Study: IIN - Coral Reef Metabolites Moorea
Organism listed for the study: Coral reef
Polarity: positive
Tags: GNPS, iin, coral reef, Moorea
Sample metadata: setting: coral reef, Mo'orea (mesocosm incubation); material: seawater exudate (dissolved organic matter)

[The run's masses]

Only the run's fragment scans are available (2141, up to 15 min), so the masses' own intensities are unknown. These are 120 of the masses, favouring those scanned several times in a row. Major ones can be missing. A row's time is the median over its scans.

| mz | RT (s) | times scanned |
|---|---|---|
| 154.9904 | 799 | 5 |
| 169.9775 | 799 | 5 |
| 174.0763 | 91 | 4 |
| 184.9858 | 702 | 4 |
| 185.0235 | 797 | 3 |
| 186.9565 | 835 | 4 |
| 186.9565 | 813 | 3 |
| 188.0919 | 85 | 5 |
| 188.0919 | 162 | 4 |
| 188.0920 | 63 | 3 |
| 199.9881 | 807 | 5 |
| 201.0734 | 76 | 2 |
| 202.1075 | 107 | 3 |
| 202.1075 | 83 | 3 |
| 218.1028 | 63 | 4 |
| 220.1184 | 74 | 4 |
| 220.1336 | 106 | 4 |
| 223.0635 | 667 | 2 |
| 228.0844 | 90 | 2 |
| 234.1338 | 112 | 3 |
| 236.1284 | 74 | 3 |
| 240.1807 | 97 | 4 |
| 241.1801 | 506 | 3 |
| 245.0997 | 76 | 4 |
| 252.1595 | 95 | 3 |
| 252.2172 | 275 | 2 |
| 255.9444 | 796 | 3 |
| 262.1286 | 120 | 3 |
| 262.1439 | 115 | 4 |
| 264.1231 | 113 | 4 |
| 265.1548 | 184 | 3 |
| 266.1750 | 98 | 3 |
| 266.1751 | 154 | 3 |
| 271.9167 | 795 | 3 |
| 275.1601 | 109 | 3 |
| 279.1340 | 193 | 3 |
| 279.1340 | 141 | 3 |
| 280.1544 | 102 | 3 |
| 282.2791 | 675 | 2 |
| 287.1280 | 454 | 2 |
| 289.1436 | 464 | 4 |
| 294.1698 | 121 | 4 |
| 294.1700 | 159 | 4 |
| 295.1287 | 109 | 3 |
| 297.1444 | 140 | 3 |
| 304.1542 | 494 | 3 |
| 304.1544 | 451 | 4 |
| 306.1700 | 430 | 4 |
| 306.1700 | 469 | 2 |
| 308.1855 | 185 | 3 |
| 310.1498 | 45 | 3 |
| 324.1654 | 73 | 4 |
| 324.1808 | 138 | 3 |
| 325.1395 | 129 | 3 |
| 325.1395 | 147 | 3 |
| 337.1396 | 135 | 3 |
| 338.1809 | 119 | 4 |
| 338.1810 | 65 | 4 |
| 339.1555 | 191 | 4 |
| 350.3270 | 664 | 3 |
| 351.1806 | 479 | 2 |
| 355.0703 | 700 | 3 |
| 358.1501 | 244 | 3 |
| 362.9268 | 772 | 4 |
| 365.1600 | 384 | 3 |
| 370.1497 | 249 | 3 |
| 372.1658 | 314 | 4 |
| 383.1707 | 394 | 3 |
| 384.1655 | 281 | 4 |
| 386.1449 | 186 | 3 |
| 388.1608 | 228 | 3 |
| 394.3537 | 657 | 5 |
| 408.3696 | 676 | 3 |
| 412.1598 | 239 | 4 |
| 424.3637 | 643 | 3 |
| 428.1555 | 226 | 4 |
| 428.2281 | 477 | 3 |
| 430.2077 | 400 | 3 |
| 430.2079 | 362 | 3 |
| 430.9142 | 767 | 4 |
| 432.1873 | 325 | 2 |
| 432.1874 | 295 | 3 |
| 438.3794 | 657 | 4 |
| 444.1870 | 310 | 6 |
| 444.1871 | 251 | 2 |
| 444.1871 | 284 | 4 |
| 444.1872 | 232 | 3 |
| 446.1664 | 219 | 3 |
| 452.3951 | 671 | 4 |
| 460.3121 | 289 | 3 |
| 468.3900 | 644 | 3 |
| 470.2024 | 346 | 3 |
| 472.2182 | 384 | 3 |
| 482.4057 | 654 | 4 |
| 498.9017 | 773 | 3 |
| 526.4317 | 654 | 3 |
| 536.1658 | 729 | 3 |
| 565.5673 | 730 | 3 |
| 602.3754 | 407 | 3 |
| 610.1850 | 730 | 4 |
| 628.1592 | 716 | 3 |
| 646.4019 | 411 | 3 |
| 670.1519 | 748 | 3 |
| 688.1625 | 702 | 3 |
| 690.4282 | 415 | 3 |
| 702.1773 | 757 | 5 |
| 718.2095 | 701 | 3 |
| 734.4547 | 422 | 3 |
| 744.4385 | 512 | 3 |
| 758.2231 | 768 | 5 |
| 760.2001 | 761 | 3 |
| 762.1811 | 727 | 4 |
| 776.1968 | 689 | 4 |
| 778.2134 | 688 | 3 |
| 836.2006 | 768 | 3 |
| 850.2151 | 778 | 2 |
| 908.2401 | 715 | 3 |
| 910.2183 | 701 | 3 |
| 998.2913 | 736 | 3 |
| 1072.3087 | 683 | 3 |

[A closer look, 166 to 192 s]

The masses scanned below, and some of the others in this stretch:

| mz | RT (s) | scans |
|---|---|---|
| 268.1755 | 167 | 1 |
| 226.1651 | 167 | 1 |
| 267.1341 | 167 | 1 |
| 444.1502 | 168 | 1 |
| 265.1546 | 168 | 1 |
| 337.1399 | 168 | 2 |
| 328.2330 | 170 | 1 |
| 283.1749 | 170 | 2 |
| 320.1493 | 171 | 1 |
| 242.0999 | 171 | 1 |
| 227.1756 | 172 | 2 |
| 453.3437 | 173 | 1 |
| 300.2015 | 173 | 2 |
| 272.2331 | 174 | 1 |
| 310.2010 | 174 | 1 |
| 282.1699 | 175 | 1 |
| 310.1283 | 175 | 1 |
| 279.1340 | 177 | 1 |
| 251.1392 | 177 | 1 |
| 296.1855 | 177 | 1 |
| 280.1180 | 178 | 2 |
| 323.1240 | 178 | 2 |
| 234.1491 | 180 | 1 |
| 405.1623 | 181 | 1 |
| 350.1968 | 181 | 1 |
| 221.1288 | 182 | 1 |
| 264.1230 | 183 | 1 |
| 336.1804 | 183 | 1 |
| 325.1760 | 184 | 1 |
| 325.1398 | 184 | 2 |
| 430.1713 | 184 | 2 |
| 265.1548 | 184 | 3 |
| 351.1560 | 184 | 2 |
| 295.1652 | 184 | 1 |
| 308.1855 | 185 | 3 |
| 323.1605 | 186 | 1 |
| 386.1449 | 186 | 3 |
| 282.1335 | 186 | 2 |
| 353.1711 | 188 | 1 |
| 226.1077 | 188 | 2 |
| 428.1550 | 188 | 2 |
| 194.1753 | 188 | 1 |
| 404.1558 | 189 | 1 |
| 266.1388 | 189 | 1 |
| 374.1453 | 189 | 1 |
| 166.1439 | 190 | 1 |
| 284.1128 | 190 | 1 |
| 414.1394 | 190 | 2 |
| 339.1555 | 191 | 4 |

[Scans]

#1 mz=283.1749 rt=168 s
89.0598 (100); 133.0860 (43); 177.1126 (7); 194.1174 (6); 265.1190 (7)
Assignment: Likely Hexaethylene glycol, OCCOCCOCCOCCOCCOCCO (C12H26O7, [M+H]+). Estimated probability 0.82. Class: Organooxygen compounds.
Peak assignments:
- m/z 177.1126 C8H17O4+ (*CCOCCOCCOCCO)
- m/z 133.0860 C6H13O3+ (*CCOCCOCCO)
- m/z 89.0598 C4H9O2+ (*CCOCCO)
Possible structures for C12H26O7 [M+H]+ (probability):
- Hexaethylene glycol, OCCOCCOCCOCCOCCOCCO: 0.82
- something else: 0.18

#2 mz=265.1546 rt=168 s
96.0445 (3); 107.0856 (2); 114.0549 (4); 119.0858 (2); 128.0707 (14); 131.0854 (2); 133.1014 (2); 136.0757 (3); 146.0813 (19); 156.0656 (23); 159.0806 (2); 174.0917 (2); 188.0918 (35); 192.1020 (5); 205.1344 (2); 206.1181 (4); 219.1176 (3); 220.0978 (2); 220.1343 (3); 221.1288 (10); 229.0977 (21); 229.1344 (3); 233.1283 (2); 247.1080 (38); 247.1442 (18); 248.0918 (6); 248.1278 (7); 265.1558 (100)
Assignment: The ion is C14H21N2O3+. This scan alone may not settle the call.

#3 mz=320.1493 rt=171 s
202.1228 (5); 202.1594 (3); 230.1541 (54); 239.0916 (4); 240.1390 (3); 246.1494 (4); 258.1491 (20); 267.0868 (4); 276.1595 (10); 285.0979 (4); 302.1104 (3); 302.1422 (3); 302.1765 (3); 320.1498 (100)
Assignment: C17H22NO5+; most likely C17H21NO5 as [M+H]+. No structure assigned. Estimated probability 0.88.
Peak assignments:
- m/z 320.1498 C17H22NO5+ precursor
- m/z 276.1595 C16H22NO3+
- m/z 258.1491 C16H20NO2+
- m/z 246.1494 C15H20NO2+
- m/z 240.1390 C16H18NO+
- m/z 239.0916 C12H15O5+
- m/z 230.1541 C15H20NO+
- m/z 202.1594 C14H20N+
- m/z 202.1228 C13H16NO+

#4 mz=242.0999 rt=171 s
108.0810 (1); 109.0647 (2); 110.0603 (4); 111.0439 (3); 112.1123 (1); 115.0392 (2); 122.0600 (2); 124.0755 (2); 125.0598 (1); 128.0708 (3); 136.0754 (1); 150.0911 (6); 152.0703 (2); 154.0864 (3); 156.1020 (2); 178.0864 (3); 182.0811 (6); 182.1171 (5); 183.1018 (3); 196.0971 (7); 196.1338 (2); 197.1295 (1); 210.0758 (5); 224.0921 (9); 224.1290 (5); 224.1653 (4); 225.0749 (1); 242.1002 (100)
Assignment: Best ion formula, uncertain: C9H17NNaO5+. This scan alone may not settle the call. Estimated probability 0.71.
Peak assignments:
- m/z 242.1002 C9H17NNaO5+ precursor
- m/z 182.0811 C9H12NO3+
- m/z 156.1020 C8H14NO2+
- m/z 154.0864 C8H12NO2+
- m/z 152.0703 C8H10NO2+
- m/z 150.0911 C9H12NO+
- m/z 136.0754 C8H10NO+
- m/z 128.0708 C6H10NO2+
- m/z 125.0598 C7H9O2+
- m/z 124.0755 C7H10NO+
- m/z 122.0600 C7H8NO+
- m/z 115.0392 C5H7O3+
- m/z 112.1123 C7H14N+
- m/z 111.0439 C6H7O2+
- m/z 110.0603 C6H8NO+
- m/z 109.0647 C7H9O+
- m/z 108.0810 C7H10N+

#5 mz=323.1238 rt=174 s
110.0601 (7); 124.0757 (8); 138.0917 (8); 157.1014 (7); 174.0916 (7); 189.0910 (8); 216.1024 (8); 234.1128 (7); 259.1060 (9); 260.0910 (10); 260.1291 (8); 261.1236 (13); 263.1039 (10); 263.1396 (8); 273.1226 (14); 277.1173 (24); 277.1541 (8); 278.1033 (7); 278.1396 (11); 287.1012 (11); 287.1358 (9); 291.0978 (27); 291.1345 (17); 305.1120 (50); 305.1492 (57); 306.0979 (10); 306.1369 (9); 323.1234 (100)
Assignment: The ion is C15H19N2O6+.

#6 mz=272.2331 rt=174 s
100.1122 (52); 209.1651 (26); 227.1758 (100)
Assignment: Mass differences fit C2H7N to 227.1758. Formula candidates: C14H30N3O2+ 0.55. Top candidate: [M+H]+ of C14H29N3O2. If C14H30N3O2+: assigned product ions: 227.1758 C12H23N2O2+, 209.1651 C12H21N2O+, 100.1122 C6H14N+. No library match.

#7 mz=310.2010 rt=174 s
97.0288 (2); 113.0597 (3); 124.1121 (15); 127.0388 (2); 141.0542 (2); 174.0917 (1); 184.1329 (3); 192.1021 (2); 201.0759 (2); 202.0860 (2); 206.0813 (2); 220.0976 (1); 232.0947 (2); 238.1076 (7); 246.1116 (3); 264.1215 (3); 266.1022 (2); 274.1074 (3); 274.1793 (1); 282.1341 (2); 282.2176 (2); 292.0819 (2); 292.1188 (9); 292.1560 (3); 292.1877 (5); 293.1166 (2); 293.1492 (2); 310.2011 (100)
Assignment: By mass alone: 127.0388 C6H7O3+, 124.1121 C8H14N+, 113.0597 C6H9O2+, 97.0288 C5H5O2+. Formula: undetermined. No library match.

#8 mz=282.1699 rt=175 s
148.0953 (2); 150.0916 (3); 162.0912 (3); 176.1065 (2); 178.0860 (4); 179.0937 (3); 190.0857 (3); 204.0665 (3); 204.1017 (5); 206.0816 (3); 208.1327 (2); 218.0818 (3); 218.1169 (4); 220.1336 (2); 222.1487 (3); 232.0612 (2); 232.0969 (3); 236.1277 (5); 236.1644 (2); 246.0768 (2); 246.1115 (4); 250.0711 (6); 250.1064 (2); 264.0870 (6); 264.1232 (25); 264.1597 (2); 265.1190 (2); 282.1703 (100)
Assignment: C15H24NO4+; most likely C15H23NO4 as [M+H]+. No structure assigned.

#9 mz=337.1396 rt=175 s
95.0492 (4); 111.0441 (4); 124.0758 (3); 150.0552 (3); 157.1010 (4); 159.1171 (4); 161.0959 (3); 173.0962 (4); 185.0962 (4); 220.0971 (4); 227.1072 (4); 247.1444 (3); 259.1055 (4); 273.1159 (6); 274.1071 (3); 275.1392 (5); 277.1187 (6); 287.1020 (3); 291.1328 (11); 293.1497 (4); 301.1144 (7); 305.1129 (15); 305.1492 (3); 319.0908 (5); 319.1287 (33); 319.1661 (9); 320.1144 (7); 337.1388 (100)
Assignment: The ion is C16H21N2O6+. Estimated probability 0.99.
Peak assignments:
- m/z 337.1388 C16H21N2O6+ precursor
- m/z 320.1144 C16H18NO6+
- m/z 319.1287 C16H19N2O5+
- m/z 305.1129 C15H17N2O5+
- m/z 293.1497 C15H21N2O4+
- m/z 287.1020 C15H15N2O4+
- m/z 277.1187 C14H17N2O4+
- m/z 275.1392 C15H19N2O3+
- m/z 274.1071 C15H16NO4+
- m/z 259.1055 C11H17NO6+•
- m/z 247.1444 C14H19N2O2+
- m/z 227.1072 C15H15O2+
- m/z 220.0971 C12H14NO3+
- m/z 185.0962 C13H13O+
- m/z 173.0962 C12H13O+
- m/z 161.0959 C11H13O+
- m/z 159.1171 C12H15+
- m/z 157.1010 C12H13+
- m/z 150.0552 C8H8NO2+
- m/z 124.0758 C7H10NO+
- m/z 111.0441 C6H7O2+
- m/z 95.0492 C6H7O+

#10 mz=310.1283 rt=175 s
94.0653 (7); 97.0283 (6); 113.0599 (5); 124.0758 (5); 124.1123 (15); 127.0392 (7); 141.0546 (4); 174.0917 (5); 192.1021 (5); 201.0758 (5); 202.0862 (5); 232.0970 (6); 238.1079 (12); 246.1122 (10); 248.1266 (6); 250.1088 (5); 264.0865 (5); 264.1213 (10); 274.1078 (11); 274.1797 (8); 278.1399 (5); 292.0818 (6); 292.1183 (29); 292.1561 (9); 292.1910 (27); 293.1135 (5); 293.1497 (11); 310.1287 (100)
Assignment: Mass differences fit H2O to 292.1183, 2 H2O to 274.1078, C2H6O to 264.0865, CH2O2 + H2O to 246.1122. By mass alone: 141.0546 C7H9O3+, 127.0392 C6H7O3+, 124.1123 C8H14N+, 124.0758 C7H10NO+, 113.0599 C6H9O2+, 97.0283 C5H5O2+, 94.0653 C6H8N+. Formula: undetermined. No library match.

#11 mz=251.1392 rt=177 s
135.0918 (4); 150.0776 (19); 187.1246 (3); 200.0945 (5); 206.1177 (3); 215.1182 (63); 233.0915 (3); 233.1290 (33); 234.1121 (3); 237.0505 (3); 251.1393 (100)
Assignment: C13H19N2O3+; most likely C13H18N2O3 as [M+H]+. No structure assigned. Estimated probability 0.72.
Peak assignments:
- m/z 251.1393 C13H19N2O3+ precursor
- m/z 234.1121 C13H16NO3+
- m/z 233.1290 C13H17N2O2+
- m/z 215.1182 C13H15N2O+
- m/z 206.1177 C12H16NO2+
- m/z 135.0918 C8H11N2+

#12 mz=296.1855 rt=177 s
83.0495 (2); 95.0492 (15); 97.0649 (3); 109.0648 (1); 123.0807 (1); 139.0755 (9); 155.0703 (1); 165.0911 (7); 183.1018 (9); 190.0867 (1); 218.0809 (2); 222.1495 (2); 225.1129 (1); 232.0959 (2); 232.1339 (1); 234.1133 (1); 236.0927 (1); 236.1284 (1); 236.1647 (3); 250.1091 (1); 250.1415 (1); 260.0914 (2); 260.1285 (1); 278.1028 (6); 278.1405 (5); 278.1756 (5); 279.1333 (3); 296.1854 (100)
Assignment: Best ion formula, uncertain: C16H26NO4+. Estimated probability 0.80.
Peak assignments:
- m/z 296.1854 C16H26NO4+ precursor
- m/z 278.1756 C16H24NO3+
- m/z 236.1647 C14H22NO2+
- m/z 236.1284 C13H18NO3+
- m/z 234.1133 C13H16NO3+
- m/z 232.1339 C14H18NO2+
- m/z 225.1129 C12H17O4+
- m/z 222.1495 C13H20NO2+
- m/z 183.1018 C10H15O3+
- m/z 165.0911 C10H13O2+
- m/z 155.0703 C8H11O3+
- m/z 139.0755 C8H11O2+
- m/z 123.0807 C8H11O+
- m/z 109.0648 C7H9O+
- m/z 97.0649 C6H9O+
- m/z 95.0492 C6H7O+
- m/z 83.0495 C5H7O+

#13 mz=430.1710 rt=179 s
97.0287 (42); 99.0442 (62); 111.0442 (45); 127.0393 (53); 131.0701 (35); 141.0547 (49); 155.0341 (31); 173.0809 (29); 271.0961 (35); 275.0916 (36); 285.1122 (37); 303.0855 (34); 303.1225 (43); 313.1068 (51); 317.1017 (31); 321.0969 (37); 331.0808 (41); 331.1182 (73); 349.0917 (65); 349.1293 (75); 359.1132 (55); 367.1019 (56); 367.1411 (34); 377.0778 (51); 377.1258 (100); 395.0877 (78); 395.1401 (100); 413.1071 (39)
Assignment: C19H28NO10+; most likely C19H24O10 as [M+NH4]+. No structure assigned. Estimated probability 0.90.
Peak assignments:
- m/z 367.1019 C17H19O9+
- m/z 359.1132 C19H19O7+
- m/z 349.1293 C18H21O7+
- m/z 349.0917 C17H17O8+
- m/z 331.1182 C18H19O6+
- m/z 331.0808 C17H15O7+
- m/z 321.0969 C16H17O7+
- m/z 317.1017 C17H17O6+
- m/z 313.1068 C18H17O5+
- m/z 303.1225 C17H19O5+
- m/z 285.1122 C17H17O4+
- m/z 271.0961 C16H15O4+
- m/z 173.0809 C8H13O4+
- m/z 155.0341 C7H7O4+
- m/z 141.0547 C7H9O3+
- m/z 131.0701 C6H11O3+
- m/z 127.0393 C6H7O3+
- m/z 111.0442 C6H7O2+
- m/z 99.0442 C5H7O2+
- m/z 97.0287 C5H5O2+

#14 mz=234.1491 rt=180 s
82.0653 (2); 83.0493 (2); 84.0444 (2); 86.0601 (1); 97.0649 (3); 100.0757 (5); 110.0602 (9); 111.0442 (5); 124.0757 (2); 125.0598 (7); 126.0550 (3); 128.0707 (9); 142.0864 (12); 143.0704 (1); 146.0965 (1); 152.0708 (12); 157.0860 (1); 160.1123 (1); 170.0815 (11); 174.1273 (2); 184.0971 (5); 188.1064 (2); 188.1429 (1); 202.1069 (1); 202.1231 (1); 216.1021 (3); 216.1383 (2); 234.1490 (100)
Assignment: The ion is C14H20NO2+. Estimated probability 0.97.
Peak assignments:
- m/z 234.1490 C14H20NO2+ precursor
- m/z 216.1383 C14H18NO+
- m/z 202.1231 C13H16NO+
- m/z 188.1429 C13H18N+
- m/z 188.1064 C12H14NO+
- m/z 174.1273 C12H16N+
- m/z 160.1123 C11H14N+
- m/z 152.0708 C8H10NO2+
- m/z 146.0965 C10H12N+
- m/z 142.0864 C7H12NO2+
- m/z 128.0707 C6H10NO2+
- m/z 126.0550 C6H8NO2+
- m/z 125.0598 C7H9O2+
- m/z 124.0757 C7H10NO+
- m/z 111.0442 C6H7O2+
- m/z 110.0602 C6H8NO+
- m/z 100.0757 C5H10NO+
- m/z 97.0649 C6H9O+
- m/z 86.0601 C4H8NO+
- m/z 84.0444 C4H6NO+
- m/z 83.0493 C5H7O+
- m/z 82.0653 C5H8N+

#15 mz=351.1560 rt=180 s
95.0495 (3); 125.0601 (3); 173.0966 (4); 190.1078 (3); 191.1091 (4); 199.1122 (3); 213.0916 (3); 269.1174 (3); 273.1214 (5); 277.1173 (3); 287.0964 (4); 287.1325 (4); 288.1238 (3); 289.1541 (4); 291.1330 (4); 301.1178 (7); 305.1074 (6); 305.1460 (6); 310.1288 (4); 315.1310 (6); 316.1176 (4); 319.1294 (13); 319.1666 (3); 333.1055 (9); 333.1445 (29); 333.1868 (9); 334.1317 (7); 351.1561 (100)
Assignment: Best ion formula, uncertain: C17H23N2O6+. Estimated probability 0.85.
Peak assignments:
- m/z 351.1561 C17H23N2O6+ precursor
- m/z 333.1445 C17H21N2O5+
- m/z 319.1294 C16H19N2O5+
- m/z 316.1176 C17H18NO5+
- m/z 310.1288 C15H20NO6+
- m/z 301.1178 C16H17N2O4+
- m/z 289.1541 C16H21N2O3+
- m/z 288.1238 C16H18NO4+
- m/z 273.1214 C12H19NO6+•
- m/z 213.0916 C14H13O2+
- m/z 199.1122 C14H15O+
- m/z 190.1078 C8H16NO4+
- m/z 173.0966 C12H13O+
- m/z 125.0601 C7H9O2+
- m/z 95.0495 C6H7O+

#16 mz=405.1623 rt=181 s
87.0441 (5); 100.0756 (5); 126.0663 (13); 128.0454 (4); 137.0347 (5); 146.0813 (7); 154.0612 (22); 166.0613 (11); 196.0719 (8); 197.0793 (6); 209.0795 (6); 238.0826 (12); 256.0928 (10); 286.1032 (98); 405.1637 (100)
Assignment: By mass alone: 154.0612 C6H8N3O2+, 146.0813 C6H12NO3+, 126.0663 C5H8N3O+, 100.0756 C5H10NO+. Formula candidates: C15H25N4O9+ 0.45. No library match.

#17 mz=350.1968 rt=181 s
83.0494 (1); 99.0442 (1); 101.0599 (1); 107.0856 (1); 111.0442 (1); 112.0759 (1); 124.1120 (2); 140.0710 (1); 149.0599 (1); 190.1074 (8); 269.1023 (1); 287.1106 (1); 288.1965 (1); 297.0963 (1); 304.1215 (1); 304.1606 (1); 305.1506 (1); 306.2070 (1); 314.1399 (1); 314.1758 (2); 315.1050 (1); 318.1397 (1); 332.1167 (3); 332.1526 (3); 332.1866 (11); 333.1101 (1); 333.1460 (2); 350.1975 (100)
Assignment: Best ion formula, uncertain: C19H28NO5+. This scan alone may not settle the call. Estimated probability 0.83.
Peak assignments:
- m/z 350.1975 C19H28NO5+ precursor
- m/z 332.1866 C19H26NO4+
- m/z 314.1758 C19H24NO3+
- m/z 306.2070 C18H28NO3+
- m/z 288.1965 C18H26NO2+
- m/z 190.1074 C8H16NO4+
- m/z 149.0599 C9H9O2+
- m/z 140.0710 C7H10NO2+
- m/z 124.1120 C8H14N+
- m/z 112.0759 C6H10NO+
- m/z 111.0442 C6H7O2+
- m/z 107.0856 C8H11+
- m/z 101.0599 C5H9O2+
- m/z 99.0442 C5H7O2+
- m/z 83.0494 C5H7O+

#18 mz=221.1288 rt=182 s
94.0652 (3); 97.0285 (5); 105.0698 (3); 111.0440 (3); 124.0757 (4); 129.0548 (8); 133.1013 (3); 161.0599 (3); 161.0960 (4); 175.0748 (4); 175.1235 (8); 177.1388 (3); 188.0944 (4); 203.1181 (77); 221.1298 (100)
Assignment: C12H17N2O2+; most likely C12H16N2O2 as [M+H]+. No structure assigned. Estimated probability 0.73.
Peak assignments:
- m/z 221.1298 C12H17N2O2+ precursor
- m/z 203.1181 C12H15N2O+
- m/z 177.1388 C11H17N2+
- m/z 175.1235 C11H15N2+
- m/z 175.0748 C11H11O2+
- m/z 161.0960 C11H13O+
- m/z 161.0599 C10H9O2+
- m/z 133.1013 C10H13+
- m/z 124.0757 C7H10NO+
- m/z 111.0440 C6H7O2+
- m/z 105.0698 C8H9+
- m/z 97.0285 C5H5O2+
- m/z 94.0652 C6H8N+

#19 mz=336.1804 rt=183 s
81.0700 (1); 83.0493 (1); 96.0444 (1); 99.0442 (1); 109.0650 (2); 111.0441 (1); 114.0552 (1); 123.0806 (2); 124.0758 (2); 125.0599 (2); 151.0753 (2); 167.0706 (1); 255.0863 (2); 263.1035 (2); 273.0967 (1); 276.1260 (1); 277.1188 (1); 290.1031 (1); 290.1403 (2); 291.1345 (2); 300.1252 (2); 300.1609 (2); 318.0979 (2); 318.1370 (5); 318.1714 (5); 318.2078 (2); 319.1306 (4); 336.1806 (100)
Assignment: Best ion formula, uncertain: C18H26NO5+. This scan alone may not settle the call. Estimated probability 0.77.
Peak assignments:
- m/z 336.1806 C18H26NO5+ precursor
- m/z 318.1714 C18H24NO4+
- m/z 167.0706 C9H11O3+
- m/z 151.0753 C9H11O2+
- m/z 125.0599 C7H9O2+
- m/z 124.0758 C7H10NO+
- m/z 123.0806 C8H11O+
- m/z 114.0552 C5H8NO2+
- m/z 111.0441 C6H7O2+
- m/z 109.0650 C7H9O+
- m/z 99.0442 C5H7O2+
- m/z 96.0444 C5H6NO+
- m/z 83.0493 C5H7O+
- m/z 81.0700 C6H9+

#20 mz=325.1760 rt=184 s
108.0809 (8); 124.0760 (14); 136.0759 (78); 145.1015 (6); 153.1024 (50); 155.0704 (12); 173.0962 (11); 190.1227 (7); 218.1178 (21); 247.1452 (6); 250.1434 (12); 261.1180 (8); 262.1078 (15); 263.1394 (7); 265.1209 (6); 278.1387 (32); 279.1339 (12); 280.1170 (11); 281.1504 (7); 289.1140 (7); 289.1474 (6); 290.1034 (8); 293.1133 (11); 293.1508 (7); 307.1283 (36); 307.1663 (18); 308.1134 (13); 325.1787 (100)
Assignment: Mass differences fit H2O to 307.1663, C2H7N to 280.1170, C2H6O to 279.1339, C2H5NO2 to 250.1434. By mass alone: 155.0704 C8H11O3+, 153.1024 C8H13N2O+, 145.1015 C11H13+, 136.0759 C8H10NO+, 124.0760 C7H10NO+, 108.0809 C7H10N+. Commonly read as 136.0759 (tyrosine immonium), though other structures fit. Formula: undetermined. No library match.

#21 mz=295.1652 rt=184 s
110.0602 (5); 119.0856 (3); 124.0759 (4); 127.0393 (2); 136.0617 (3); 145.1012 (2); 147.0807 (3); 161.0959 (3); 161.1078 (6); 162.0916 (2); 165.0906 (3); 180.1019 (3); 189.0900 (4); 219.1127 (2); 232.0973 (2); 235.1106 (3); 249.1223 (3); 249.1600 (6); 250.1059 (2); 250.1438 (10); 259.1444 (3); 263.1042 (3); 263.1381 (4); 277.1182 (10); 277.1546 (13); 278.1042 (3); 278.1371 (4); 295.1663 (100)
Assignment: The ion is C15H23N2O4+. Estimated probability 0.91.
Peak assignments:
- m/z 295.1663 C15H23N2O4+ precursor
- m/z 277.1546 C15H21N2O3+
- m/z 259.1444 C15H19N2O2+
- m/z 250.1438 C14H20NO3+
- m/z 249.1600 C14H21N2O2+
- m/z 232.0973 C13H14NO3+
- m/z 219.1127 C12H15N2O2+
- m/z 180.1019 C10H14NO2+
- m/z 165.0906 C10H13O2+
- m/z 162.0916 C10H12NO+
- m/z 161.1078 C10H13N2+
- m/z 161.0959 C11H13O+
- m/z 147.0807 C10H11O+
- m/z 145.1012 C11H13+
- m/z 127.0393 C6H7O3+
- m/z 124.0759 C7H10NO+
- m/z 119.0856 C9H11+
- m/z 110.0602 C6H8NO+

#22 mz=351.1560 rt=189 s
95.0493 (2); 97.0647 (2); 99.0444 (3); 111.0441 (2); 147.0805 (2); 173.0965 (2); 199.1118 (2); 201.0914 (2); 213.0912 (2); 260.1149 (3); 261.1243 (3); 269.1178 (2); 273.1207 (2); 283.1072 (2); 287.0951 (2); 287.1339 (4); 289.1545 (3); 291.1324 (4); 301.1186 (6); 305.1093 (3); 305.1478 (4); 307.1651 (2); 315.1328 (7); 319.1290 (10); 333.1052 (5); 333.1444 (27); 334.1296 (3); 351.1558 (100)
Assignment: Best ion formula, uncertain: C17H23N2O6+. Estimated probability 0.85.
Peak assignments:
- m/z 351.1558 C17H23N2O6+ precursor
- m/z 334.1296 C17H20NO6+
- m/z 333.1444 C17H21N2O5+
- m/z 319.1290 C16H19N2O5+
- m/z 307.1651 C16H23N2O4+
- m/z 301.1186 C16H17N2O4+
- m/z 289.1545 C16H21N2O3+
- m/z 283.1072 C16H15N2O3+
- m/z 261.1243 C14H17N2O3+
- m/z 260.1149 C14H16N2O3+•
- m/z 213.0912 C14H13O2+
- m/z 201.0914 C13H13O2+
- m/z 199.1118 C14H15O+
- m/z 173.0965 C12H13O+
- m/z 147.0805 C10H11O+
- m/z 111.0441 C6H7O2+
- m/z 99.0444 C5H7O2+
- m/z 97.0647 C6H9O+
- m/z 95.0493 C6H7O+

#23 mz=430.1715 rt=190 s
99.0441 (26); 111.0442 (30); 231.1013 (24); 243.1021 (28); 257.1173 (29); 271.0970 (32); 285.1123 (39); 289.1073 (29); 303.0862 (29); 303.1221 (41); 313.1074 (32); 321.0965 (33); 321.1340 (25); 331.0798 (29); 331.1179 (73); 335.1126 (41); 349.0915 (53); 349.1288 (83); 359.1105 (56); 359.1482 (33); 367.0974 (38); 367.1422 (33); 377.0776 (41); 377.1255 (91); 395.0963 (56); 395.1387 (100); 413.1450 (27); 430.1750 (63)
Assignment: Mass differences fit NH3 to 413.1450. By mass alone: 111.0442 C6H7O2+, 99.0441 C5H7O2+. Formula: undetermined. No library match.

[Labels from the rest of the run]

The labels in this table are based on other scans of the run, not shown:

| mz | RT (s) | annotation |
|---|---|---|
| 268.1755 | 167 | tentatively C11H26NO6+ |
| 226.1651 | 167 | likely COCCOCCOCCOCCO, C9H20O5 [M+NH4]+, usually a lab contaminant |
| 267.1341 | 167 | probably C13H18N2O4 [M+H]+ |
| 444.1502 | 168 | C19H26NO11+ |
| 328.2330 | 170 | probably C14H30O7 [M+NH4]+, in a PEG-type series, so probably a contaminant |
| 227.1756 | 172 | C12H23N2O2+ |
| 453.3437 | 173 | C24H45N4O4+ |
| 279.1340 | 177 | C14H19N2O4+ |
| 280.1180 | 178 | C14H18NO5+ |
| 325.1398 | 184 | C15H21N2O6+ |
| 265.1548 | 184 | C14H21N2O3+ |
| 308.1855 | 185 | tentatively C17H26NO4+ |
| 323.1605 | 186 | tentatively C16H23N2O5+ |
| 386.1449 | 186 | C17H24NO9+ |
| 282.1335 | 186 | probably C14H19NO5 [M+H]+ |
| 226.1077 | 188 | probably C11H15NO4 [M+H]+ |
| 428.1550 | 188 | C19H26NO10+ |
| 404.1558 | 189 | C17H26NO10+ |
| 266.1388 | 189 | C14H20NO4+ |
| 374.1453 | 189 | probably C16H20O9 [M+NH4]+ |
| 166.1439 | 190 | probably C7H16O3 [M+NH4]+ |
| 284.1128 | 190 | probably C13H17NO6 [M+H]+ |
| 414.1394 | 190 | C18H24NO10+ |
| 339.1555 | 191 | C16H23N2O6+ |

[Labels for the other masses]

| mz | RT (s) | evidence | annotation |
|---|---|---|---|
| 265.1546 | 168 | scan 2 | probably C14H21N2O3+ |
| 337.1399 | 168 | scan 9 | C16H21N2O6+ |
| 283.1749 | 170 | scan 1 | likely Hexaethylene glycol, C12H26O7 [M+H]+, usually a lab contaminant |
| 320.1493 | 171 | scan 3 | probably C17H21NO5 [M+H]+ |
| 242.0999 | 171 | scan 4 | tentatively C9H17NNaO5+ |
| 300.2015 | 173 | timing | probably [M+NH4]+ of the molecule that gives 283.1749 (likely Hexaethylene glycol), usually a lab contaminant |
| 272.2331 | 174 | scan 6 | not assigned |
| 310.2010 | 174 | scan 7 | not assigned |
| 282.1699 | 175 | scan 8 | probably C15H23NO4 [M+H]+ |
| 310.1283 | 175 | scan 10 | not assigned |
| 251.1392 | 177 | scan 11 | probably C13H18N2O3 [M+H]+ |
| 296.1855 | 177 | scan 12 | tentatively C16H26NO4+ |
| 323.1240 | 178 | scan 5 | probably C15H19N2O6+ |
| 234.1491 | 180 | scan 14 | C14H20NO2+ |
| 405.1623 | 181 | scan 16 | not assigned |
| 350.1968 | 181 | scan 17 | tentatively C19H28NO5+ |
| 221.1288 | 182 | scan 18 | probably C12H16N2O2 [M+H]+ |
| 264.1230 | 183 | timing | probably [M+H-H2O]+ of the molecule that gives 282.1335 (C14H19NO5) |
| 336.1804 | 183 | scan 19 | tentatively C18H26NO5+ |
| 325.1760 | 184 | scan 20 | not assigned |
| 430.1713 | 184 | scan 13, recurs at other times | probably C19H24O10 [M+NH4]+ (perhaps background, or a peak's tail) |
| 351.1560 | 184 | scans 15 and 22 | tentatively C17H23N2O6+ |
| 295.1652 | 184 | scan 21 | C15H23N2O4+ |
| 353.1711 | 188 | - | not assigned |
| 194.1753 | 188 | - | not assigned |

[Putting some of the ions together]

- At 170 s, 2 masses probably come from one molecule, likely Hexaethylene glycol (C12H26O7), usually a lab contaminant: 283.1749 [M+H]+ and 300.2015 [M+NH4]+.
- At 186 s, 2 masses probably come from one molecule, C14H19NO5: 282.1335 [M+H]+ and 264.1230 [M+H-H2O]+.